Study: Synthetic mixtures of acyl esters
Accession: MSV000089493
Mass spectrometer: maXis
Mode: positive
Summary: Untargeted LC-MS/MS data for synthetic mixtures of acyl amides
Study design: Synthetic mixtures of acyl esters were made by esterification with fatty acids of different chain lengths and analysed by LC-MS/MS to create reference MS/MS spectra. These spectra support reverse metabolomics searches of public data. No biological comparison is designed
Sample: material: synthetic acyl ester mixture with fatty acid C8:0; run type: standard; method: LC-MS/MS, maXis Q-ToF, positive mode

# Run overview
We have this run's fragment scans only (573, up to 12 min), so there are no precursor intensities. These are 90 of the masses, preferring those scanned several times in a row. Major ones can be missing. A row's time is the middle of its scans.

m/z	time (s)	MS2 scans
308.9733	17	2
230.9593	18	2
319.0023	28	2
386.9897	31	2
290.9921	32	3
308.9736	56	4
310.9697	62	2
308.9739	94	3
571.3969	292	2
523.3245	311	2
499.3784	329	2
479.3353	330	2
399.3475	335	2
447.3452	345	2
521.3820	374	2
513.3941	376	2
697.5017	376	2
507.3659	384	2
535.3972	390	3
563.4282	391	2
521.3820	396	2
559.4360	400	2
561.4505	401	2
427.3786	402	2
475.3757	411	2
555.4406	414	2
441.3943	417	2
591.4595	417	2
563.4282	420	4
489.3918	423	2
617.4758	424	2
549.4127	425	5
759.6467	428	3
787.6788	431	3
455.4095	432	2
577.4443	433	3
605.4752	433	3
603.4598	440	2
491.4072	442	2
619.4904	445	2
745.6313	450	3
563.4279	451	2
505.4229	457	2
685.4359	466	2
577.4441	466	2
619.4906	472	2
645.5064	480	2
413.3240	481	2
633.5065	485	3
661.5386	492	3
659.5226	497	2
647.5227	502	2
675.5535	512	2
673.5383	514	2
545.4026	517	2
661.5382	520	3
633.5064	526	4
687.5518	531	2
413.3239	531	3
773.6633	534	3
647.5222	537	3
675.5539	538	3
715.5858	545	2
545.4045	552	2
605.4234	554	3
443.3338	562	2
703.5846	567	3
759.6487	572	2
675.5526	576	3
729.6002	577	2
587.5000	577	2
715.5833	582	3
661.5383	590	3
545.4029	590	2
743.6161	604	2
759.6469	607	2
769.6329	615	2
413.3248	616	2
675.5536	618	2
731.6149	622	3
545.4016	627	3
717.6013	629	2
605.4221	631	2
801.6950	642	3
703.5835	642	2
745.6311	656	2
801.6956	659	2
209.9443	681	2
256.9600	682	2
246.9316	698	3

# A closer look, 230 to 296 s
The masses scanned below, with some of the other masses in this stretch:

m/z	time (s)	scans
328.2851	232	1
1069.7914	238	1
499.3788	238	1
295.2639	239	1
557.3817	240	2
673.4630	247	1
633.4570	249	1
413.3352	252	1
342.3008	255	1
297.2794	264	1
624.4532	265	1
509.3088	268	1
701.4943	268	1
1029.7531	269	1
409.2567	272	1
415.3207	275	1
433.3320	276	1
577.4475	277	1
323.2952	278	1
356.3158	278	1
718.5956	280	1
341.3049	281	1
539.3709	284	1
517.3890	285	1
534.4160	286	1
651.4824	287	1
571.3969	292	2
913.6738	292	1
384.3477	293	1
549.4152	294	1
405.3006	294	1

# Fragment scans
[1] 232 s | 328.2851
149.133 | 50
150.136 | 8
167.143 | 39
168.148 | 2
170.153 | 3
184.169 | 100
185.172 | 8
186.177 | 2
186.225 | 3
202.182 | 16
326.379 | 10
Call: Likely 11-(octanoylamino)undecanoic acid, CCCCCCCC(=O)NCCCCCCCCCCC(=O)O or a close isomer (C19H37NO3, [M+H]+). Estimated probability 0.72. Class: Fatty Acyls.
Peaks: 149.133 C11H17+; 167.143 C11H19O+; 184.169 C11H22NO+

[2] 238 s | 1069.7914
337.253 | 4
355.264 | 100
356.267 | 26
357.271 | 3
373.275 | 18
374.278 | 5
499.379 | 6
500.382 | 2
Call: Ion formula probably C64H109O12+. Estimated probability 0.69.
Peaks: 355.264 C24H35O2+; 373.275 C24H37O3+; 499.379 C32H51O4+

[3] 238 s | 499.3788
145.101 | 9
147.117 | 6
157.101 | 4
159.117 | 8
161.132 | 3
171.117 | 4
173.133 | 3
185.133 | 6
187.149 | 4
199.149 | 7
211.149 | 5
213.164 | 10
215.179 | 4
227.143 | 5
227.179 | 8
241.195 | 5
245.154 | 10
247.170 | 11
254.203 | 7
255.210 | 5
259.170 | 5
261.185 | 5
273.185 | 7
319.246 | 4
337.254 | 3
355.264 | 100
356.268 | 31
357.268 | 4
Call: C32H51O4+; most likely C32H54O6 as [M+H-2H2O]+. No structure assigned. Estimated probability 0.76. Class: Steroids and steroid derivatives.
Candidates for C32H54O6 [M+H-2H2O]+, with the chance of each: CCCCCCCC(=O)OC1CCC2(C)C(C1)CC(O)C1C2CC(O)C2(C)C(C(C)CCC(=O)O)CCC12, p=0.13; other, p=0.87
Peaks: 145.101 C11H13+; 147.117 C11H15+; 159.117 C12H15+; 171.117 C13H15+; 185.133 C14H17+; 187.149 C14H19+; 199.149 C15H19+; 211.149 C16H19+; 213.164 C16H21+; 215.179 C16H23+; 227.143 C16H19O+; 227.179 C17H23+; 241.195 C18H25+; 245.154 C16H21O2+; 255.210 C19H27+; 259.170 C17H23O2+; 261.185 C17H25O2+; 273.185 C18H25O2+; 355.264 C24H35O2+

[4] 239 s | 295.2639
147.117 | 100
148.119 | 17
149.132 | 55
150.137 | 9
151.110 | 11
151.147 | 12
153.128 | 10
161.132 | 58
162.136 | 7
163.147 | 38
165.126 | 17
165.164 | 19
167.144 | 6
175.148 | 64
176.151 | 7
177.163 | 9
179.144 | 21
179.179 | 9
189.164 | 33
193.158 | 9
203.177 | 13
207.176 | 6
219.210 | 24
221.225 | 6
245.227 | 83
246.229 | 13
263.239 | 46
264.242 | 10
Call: Ion formula C19H35O2+; adduct and structure open. A better scan would help confirm this. Estimated probability 0.97.
Peaks: 147.117 C11H15+; 149.132 C11H17+; 151.147 C11H19+; 153.128 C10H17O+; 161.132 C12H17+; 163.147 C12H19+; 165.126 C11H17O+; 165.164 C12H21+; 167.144 C11H19O+; 177.163 C13H21+; 179.179 C13H23+; 193.158 C13H21O+; 219.210 C16H27+ (C3H8O2 lost); 245.227 C18H29+

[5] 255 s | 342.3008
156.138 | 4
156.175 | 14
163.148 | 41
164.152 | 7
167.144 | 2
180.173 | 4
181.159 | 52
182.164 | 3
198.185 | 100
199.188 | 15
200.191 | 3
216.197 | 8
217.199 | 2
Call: [M+H]+ of C20H39NO3; a weak lead is 12-(octanoylamino)dodecanoic acid, CCCCCCCC(=O)NCCCCCCCCCCCC(=O)O or something close to it. Estimated probability 0.67.
Peaks: 156.138 C9H18NO+; 156.175 C10H22N+; 163.148 C12H19+; 181.159 C12H21O+; 198.185 C12H24NO+

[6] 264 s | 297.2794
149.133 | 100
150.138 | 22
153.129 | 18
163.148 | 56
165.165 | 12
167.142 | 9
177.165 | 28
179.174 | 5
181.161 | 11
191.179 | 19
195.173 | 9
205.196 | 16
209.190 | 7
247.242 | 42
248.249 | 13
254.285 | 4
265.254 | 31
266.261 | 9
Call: C19H37O2+; most likely C19H36O2 as [M+H]+. No structure assigned. Estimated probability 0.92. Class: Fatty Acyls. A better scan would help confirm this.
Peaks: 149.133 C11H17+; 163.148 C12H19+; 167.142 C11H19O+; 209.190 C14H25O+ (C5H12O lost); 247.242 C18H31+

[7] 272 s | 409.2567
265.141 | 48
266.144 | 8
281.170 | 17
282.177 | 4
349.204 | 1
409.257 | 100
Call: C21H38NaO6+; most likely C21H38O6 as [M+Na]+. No structure assigned. Estimated probability 0.73.
Peaks: 265.141 C13H22NaO4+; 409.257 precursor

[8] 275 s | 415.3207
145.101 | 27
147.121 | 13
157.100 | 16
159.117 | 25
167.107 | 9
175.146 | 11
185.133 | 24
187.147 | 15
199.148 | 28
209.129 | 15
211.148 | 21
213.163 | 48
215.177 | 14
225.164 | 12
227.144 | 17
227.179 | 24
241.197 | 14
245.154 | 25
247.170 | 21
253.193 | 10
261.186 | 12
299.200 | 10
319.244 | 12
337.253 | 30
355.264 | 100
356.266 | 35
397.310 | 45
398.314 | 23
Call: [M+H-2H2O]+ of C27H46O5; a weak lead is CC(C)OC(=O)CCC(C)C1CCC2C3C(O)CC4CC(O)CCC4(C)C3CC(O)C12C or something close to it. Estimated probability 0.51. Class: Steroids and steroid derivatives.
Candidates for C27H46O5 [M+H-2H2O]+, with the chance of each: CC(C)OC(=O)CCC(C)C1CCC2C3C(O)CC4CC(O)CCC4(C)C3CC(O)C12C, p=0.39; CCCOC(=O)CCC(C)C1CCC2C3C(O)CC4CC(O)CCC4(C)C3CC(O)C12C, p=0.12; CC(C)OC1CCC2(C)C(C1)CC(O)C1C2CC(O)C2(C)C(C(C)CCC(=O)O)CCC12, p=0.06; other, p=0.43
Peaks: 145.101 C11H13+; 157.100 C12H13+; 159.117 C12H15+; 167.107 C10H15O2+; 185.133 C14H17+; 187.147 C14H19+; 199.148 C15H19+; 211.148 C16H19+; 213.163 C16H21+; 225.164 C17H21+; 227.144 C16H19O+; 227.179 C17H23+; 245.154 C16H21O2+; 299.200 C20H27O2+; 337.253 C24H33O+; 355.264 C24H35O2+ (C3H8O lost); 397.310 C27H41O2+ (H2O lost)

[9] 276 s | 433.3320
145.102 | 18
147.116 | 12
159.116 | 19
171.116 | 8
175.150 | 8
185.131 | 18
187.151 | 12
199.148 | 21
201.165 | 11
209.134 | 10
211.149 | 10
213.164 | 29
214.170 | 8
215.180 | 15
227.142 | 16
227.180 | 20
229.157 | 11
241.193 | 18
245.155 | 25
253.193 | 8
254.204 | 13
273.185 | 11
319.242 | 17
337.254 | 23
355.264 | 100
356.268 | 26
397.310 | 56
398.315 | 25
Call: Elutes with scan 8, and the two masses fit one molecule, C27H46O5, as [M+H-2H2O]+ there and [M+H-H2O]+ here. So this ion is probably C27H45O4+.
Candidates for C27H46O5 [M+H-H2O]+, with the chance of each: CC(C)OC(=O)CCC(C)C1CCC2C3C(O)CC4CC(O)CCC4(C)C3CC(O)C12C, p=0.39; CCCOC(=O)CCC(C)C1CCC2C3C(O)CC4CC(O)CCC4(C)C3CC(O)C12C, p=0.12; CC(C)OC1CC2CC(O)CCC2(C)C2CC(O)C3(C)C(C(C)CCC(=O)O)CCC3C12, p=0.04; CC(C)OC1CCC2(C)C(C1)CC(O)C1C2CC(O)C2(C)C(C(C)CCC(=O)O)CCC12, p=0.04; other, p=0.41
Peaks: 145.102 C11H13+; 147.116 C11H15+; 159.116 C12H15+; 171.116 C13H15+; 199.148 C15H19+; 201.165 C15H21+; 211.149 C16H19+; 213.164 C16H21+; 215.180 C16H23+; 227.180 C17H23+; 273.185 C18H25O2+; 319.242 C24H31+; 355.264 C24H35O2+; 397.310 C27H41O2+ (2 H2O lost)

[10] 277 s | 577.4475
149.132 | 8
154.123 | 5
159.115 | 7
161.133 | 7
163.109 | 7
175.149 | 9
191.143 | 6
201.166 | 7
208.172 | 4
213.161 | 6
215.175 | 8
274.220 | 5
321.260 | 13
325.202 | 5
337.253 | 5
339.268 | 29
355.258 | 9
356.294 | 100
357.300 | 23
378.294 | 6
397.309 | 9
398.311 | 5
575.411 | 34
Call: Ion formula probably C36H57N4O2+. Estimated probability 0.76.
Peaks: 149.132 C11H17+; 154.123 C9H16NO+; 161.133 C12H17+; 191.143 C13H19O+; 215.175 C11H23N2O2+; 325.202 C19H25N4O+; 337.253 C24H33O+; 339.268 C24H35O+; 356.294 C24H38NO+

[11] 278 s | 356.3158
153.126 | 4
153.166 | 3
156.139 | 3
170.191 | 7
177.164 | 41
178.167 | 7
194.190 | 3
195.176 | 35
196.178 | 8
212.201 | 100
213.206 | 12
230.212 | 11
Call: Likely 13-(octanoylamino)tridecanoic acid, CCCCCCCC(=O)NCCCCCCCCCCCCC(=O)O or a close isomer (C21H41NO3, [M+H]+). Estimated probability 0.72. Class: Fatty Acyls.
Peaks: 177.164 C13H21+; 212.201 C13H26NO+

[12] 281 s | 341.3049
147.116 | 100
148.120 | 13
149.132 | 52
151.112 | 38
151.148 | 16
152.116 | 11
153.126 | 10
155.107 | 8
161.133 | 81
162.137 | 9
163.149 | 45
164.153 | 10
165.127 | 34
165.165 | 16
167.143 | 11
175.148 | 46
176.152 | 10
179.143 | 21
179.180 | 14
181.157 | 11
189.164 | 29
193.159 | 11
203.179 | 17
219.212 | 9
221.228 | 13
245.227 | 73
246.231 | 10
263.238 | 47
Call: C21H41O3+; most likely C21H40O3 as [M+H]+. No structure assigned. Estimated probability 1.00. Class: Fatty Acyls.
Candidates for C21H40O3 [M+H]+, with the chance of each: 12-propan-2-yloxyoctadec-9-enoic acid, CCCCCCC(CC=CCCCCCCCC(=O)O)OC(C)C, p=0.10; other, p=0.90
Peaks: 147.116 C11H15+; 149.132 C11H17+; 151.112 C10H15O+; 151.148 C11H19+; 155.107 C9H15O2+; 161.133 C12H17+; 163.149 C12H19+; 165.127 C11H17O+; 167.143 C11H19O+; 175.148 C13H19+; 179.143 C12H19O+; 179.180 C13H23+; 263.238 C18H31O+

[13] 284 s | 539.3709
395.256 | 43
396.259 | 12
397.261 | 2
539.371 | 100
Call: C32H52NaO5+; most likely C32H52O5 as [M+Na]+. No structure assigned. Estimated probability 0.77.
Candidates for C32H52O5 [M+Na]+, with the chance of each: CCCCCCCC(=O)OC1CCC2(C)C(CCC3C2CC(=O)C2(C)C(C(C)CCC(=O)O)CCC32)C1 (in silico), p=0.15; other, p=0.85
Peaks: 395.256 C24H36NaO3+; 539.371 precursor

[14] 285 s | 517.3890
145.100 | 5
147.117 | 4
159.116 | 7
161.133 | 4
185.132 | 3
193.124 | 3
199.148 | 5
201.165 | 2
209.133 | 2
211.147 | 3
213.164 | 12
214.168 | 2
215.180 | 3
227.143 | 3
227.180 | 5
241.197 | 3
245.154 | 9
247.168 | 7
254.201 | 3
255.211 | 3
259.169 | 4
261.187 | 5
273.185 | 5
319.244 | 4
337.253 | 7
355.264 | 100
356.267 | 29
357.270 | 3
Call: Elutes with scan 13, and the two masses fit one molecule, C32H52O5, as [M+Na]+ there and [M+H]+ here. The ion is then C32H53O5+.
Candidates for C32H54O6 [M+H-H2O]+, with the chance of each: CCCCCCCC(=O)OC1CCC2(C)C(C1)CC(O)C1C2CC(O)C2(C)C(C(C)CCC(=O)O)CCC12, p=0.15; CCC(C)C(=O)OC1CCC2(C)C(C1)CC(O)C1C2CC(O)C2(C)C(C(C)CCC(=O)OC(C)C)CCC12 (in silico), p=0.03; other, p=0.82
Peaks: 145.100 C11H13+; 147.117 C11H15+; 159.116 C12H15+; 161.133 C12H17+; 199.148 C15H19+; 213.164 C16H21+; 227.180 C17H23+; 245.154 C16H21O2+; 247.168 C16H23O2+; 259.169 C17H23O2+; 273.185 C18H25O2+; 355.264 C24H35O2+

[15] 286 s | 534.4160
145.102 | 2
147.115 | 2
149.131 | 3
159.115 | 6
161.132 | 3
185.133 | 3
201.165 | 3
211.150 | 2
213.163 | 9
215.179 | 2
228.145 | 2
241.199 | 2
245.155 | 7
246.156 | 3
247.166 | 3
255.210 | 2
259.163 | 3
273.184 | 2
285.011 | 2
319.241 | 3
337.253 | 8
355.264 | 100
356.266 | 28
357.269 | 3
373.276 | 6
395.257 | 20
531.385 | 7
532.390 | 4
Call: Comes out with scan 13, and together they fit one molecule, C32H52O5, as [M+Na]+ there and [M+NH4]+ here. The ion is then C32H56NO5+.

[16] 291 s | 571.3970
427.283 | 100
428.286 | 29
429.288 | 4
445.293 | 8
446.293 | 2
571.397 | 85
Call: C33H56NaO6+; most likely C33H56O6 as [M+Na]+. No structure assigned. A better scan would help confirm this. Estimated probability 0.86.
Peaks: 427.283 C25H40NaO4+; 571.397 precursor

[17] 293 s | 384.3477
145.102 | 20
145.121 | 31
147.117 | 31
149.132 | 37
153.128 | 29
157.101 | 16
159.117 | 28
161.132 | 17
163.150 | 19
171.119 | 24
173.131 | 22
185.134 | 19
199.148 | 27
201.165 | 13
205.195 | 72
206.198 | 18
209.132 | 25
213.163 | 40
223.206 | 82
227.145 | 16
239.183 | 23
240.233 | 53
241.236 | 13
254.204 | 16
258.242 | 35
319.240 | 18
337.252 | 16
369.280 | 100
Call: Ion formula C23H46NO3+; adduct and structure open.

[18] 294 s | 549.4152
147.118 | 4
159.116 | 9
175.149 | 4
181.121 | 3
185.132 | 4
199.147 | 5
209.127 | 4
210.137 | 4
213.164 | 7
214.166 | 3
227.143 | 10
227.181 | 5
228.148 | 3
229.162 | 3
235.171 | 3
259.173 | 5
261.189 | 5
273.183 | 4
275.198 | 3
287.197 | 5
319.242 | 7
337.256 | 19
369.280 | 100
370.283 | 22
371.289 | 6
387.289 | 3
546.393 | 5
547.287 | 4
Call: Appears at about the same time as scan 16, and the two masses fit one molecule, C33H56O6, as [M+Na]+ there and [M+H]+ here. The ion is then C33H57O6+.

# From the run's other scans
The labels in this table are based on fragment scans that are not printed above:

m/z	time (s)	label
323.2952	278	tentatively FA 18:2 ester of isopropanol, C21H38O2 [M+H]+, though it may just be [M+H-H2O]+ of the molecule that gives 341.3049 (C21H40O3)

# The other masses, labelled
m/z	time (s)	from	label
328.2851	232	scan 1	likely 11-(octanoylamino)undecanoic acid or an isomer, C19H37NO3 [M+H]+
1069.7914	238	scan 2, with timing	probably [2M+H]+ of the molecule that gives 499.3788 (C32H54O6)
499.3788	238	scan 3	probably C32H54O6 [M+H-2H2O]+
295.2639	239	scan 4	probably C19H35O2+
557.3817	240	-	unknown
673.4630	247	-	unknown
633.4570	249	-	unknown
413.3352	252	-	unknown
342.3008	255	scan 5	tentatively 12-(octanoylamino)dodecanoic acid or an isomer, C20H39NO3 [M+H]+
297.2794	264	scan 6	probably C19H36O2 [M+H]+
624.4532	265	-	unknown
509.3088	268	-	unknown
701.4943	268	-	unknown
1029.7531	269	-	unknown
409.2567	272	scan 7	probably C21H38O6 [M+Na]+
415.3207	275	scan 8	tentatively CC(C)OC(=O)CCC(C)C1CCC2C3C(O)CC4CC(O)CCC4(C)C3CC(O)C12C or an isomer, C27H46O5 [M+H-2H2O]+
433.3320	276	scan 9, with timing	probably [M+H-H2O]+ of the molecule that gives 415.3207 (C27H46O5)
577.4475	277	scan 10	tentatively C36H57N4O2+
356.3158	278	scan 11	likely 13-(octanoylamino)tridecanoic acid or an isomer, C21H41NO3 [M+H]+
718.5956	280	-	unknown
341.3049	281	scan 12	probably C21H40O3 [M+H]+
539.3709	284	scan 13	probably C32H52O5 [M+Na]+
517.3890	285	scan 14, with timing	probably [M+H]+ of the molecule that gives 539.3709 (C32H52O5)
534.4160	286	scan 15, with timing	probably [M+NH4]+ of the molecule that gives 539.3709 (C32H52O5)
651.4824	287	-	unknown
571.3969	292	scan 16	probably C33H56O6 [M+Na]+
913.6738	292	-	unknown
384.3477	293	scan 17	probably C23H46NO3+
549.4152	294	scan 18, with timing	probably [M+H]+ of the molecule that gives 571.3969 (C33H56O6)
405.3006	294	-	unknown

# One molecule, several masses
- At 238 s, 2 masses probably come from one molecule, C32H54O6: 499.3788 [M+H-2H2O]+ and 1069.7914 [2M+H]+.
- At 275 s, 2 masses probably come from one molecule, tentatively CC(C)OC(=O)CCC(C)C1CCC2C3C(O)CC4CC(O)CCC4(C)C3CC(O)C12C or an isomer (C27H46O5): 415.3207 [M+H-2H2O]+ and 433.3320 [M+H-H2O]+.
- At 284 s, 3 masses probably come from one molecule, C32H52O5: 539.3709 [M+Na]+, 517.3890 [M+H]+ and 534.4160 [M+NH4]+.
- At 292 s, 2 masses probably come from one molecule, C33H56O6: 571.3969 [M+Na]+ and 549.4152 [M+H]+.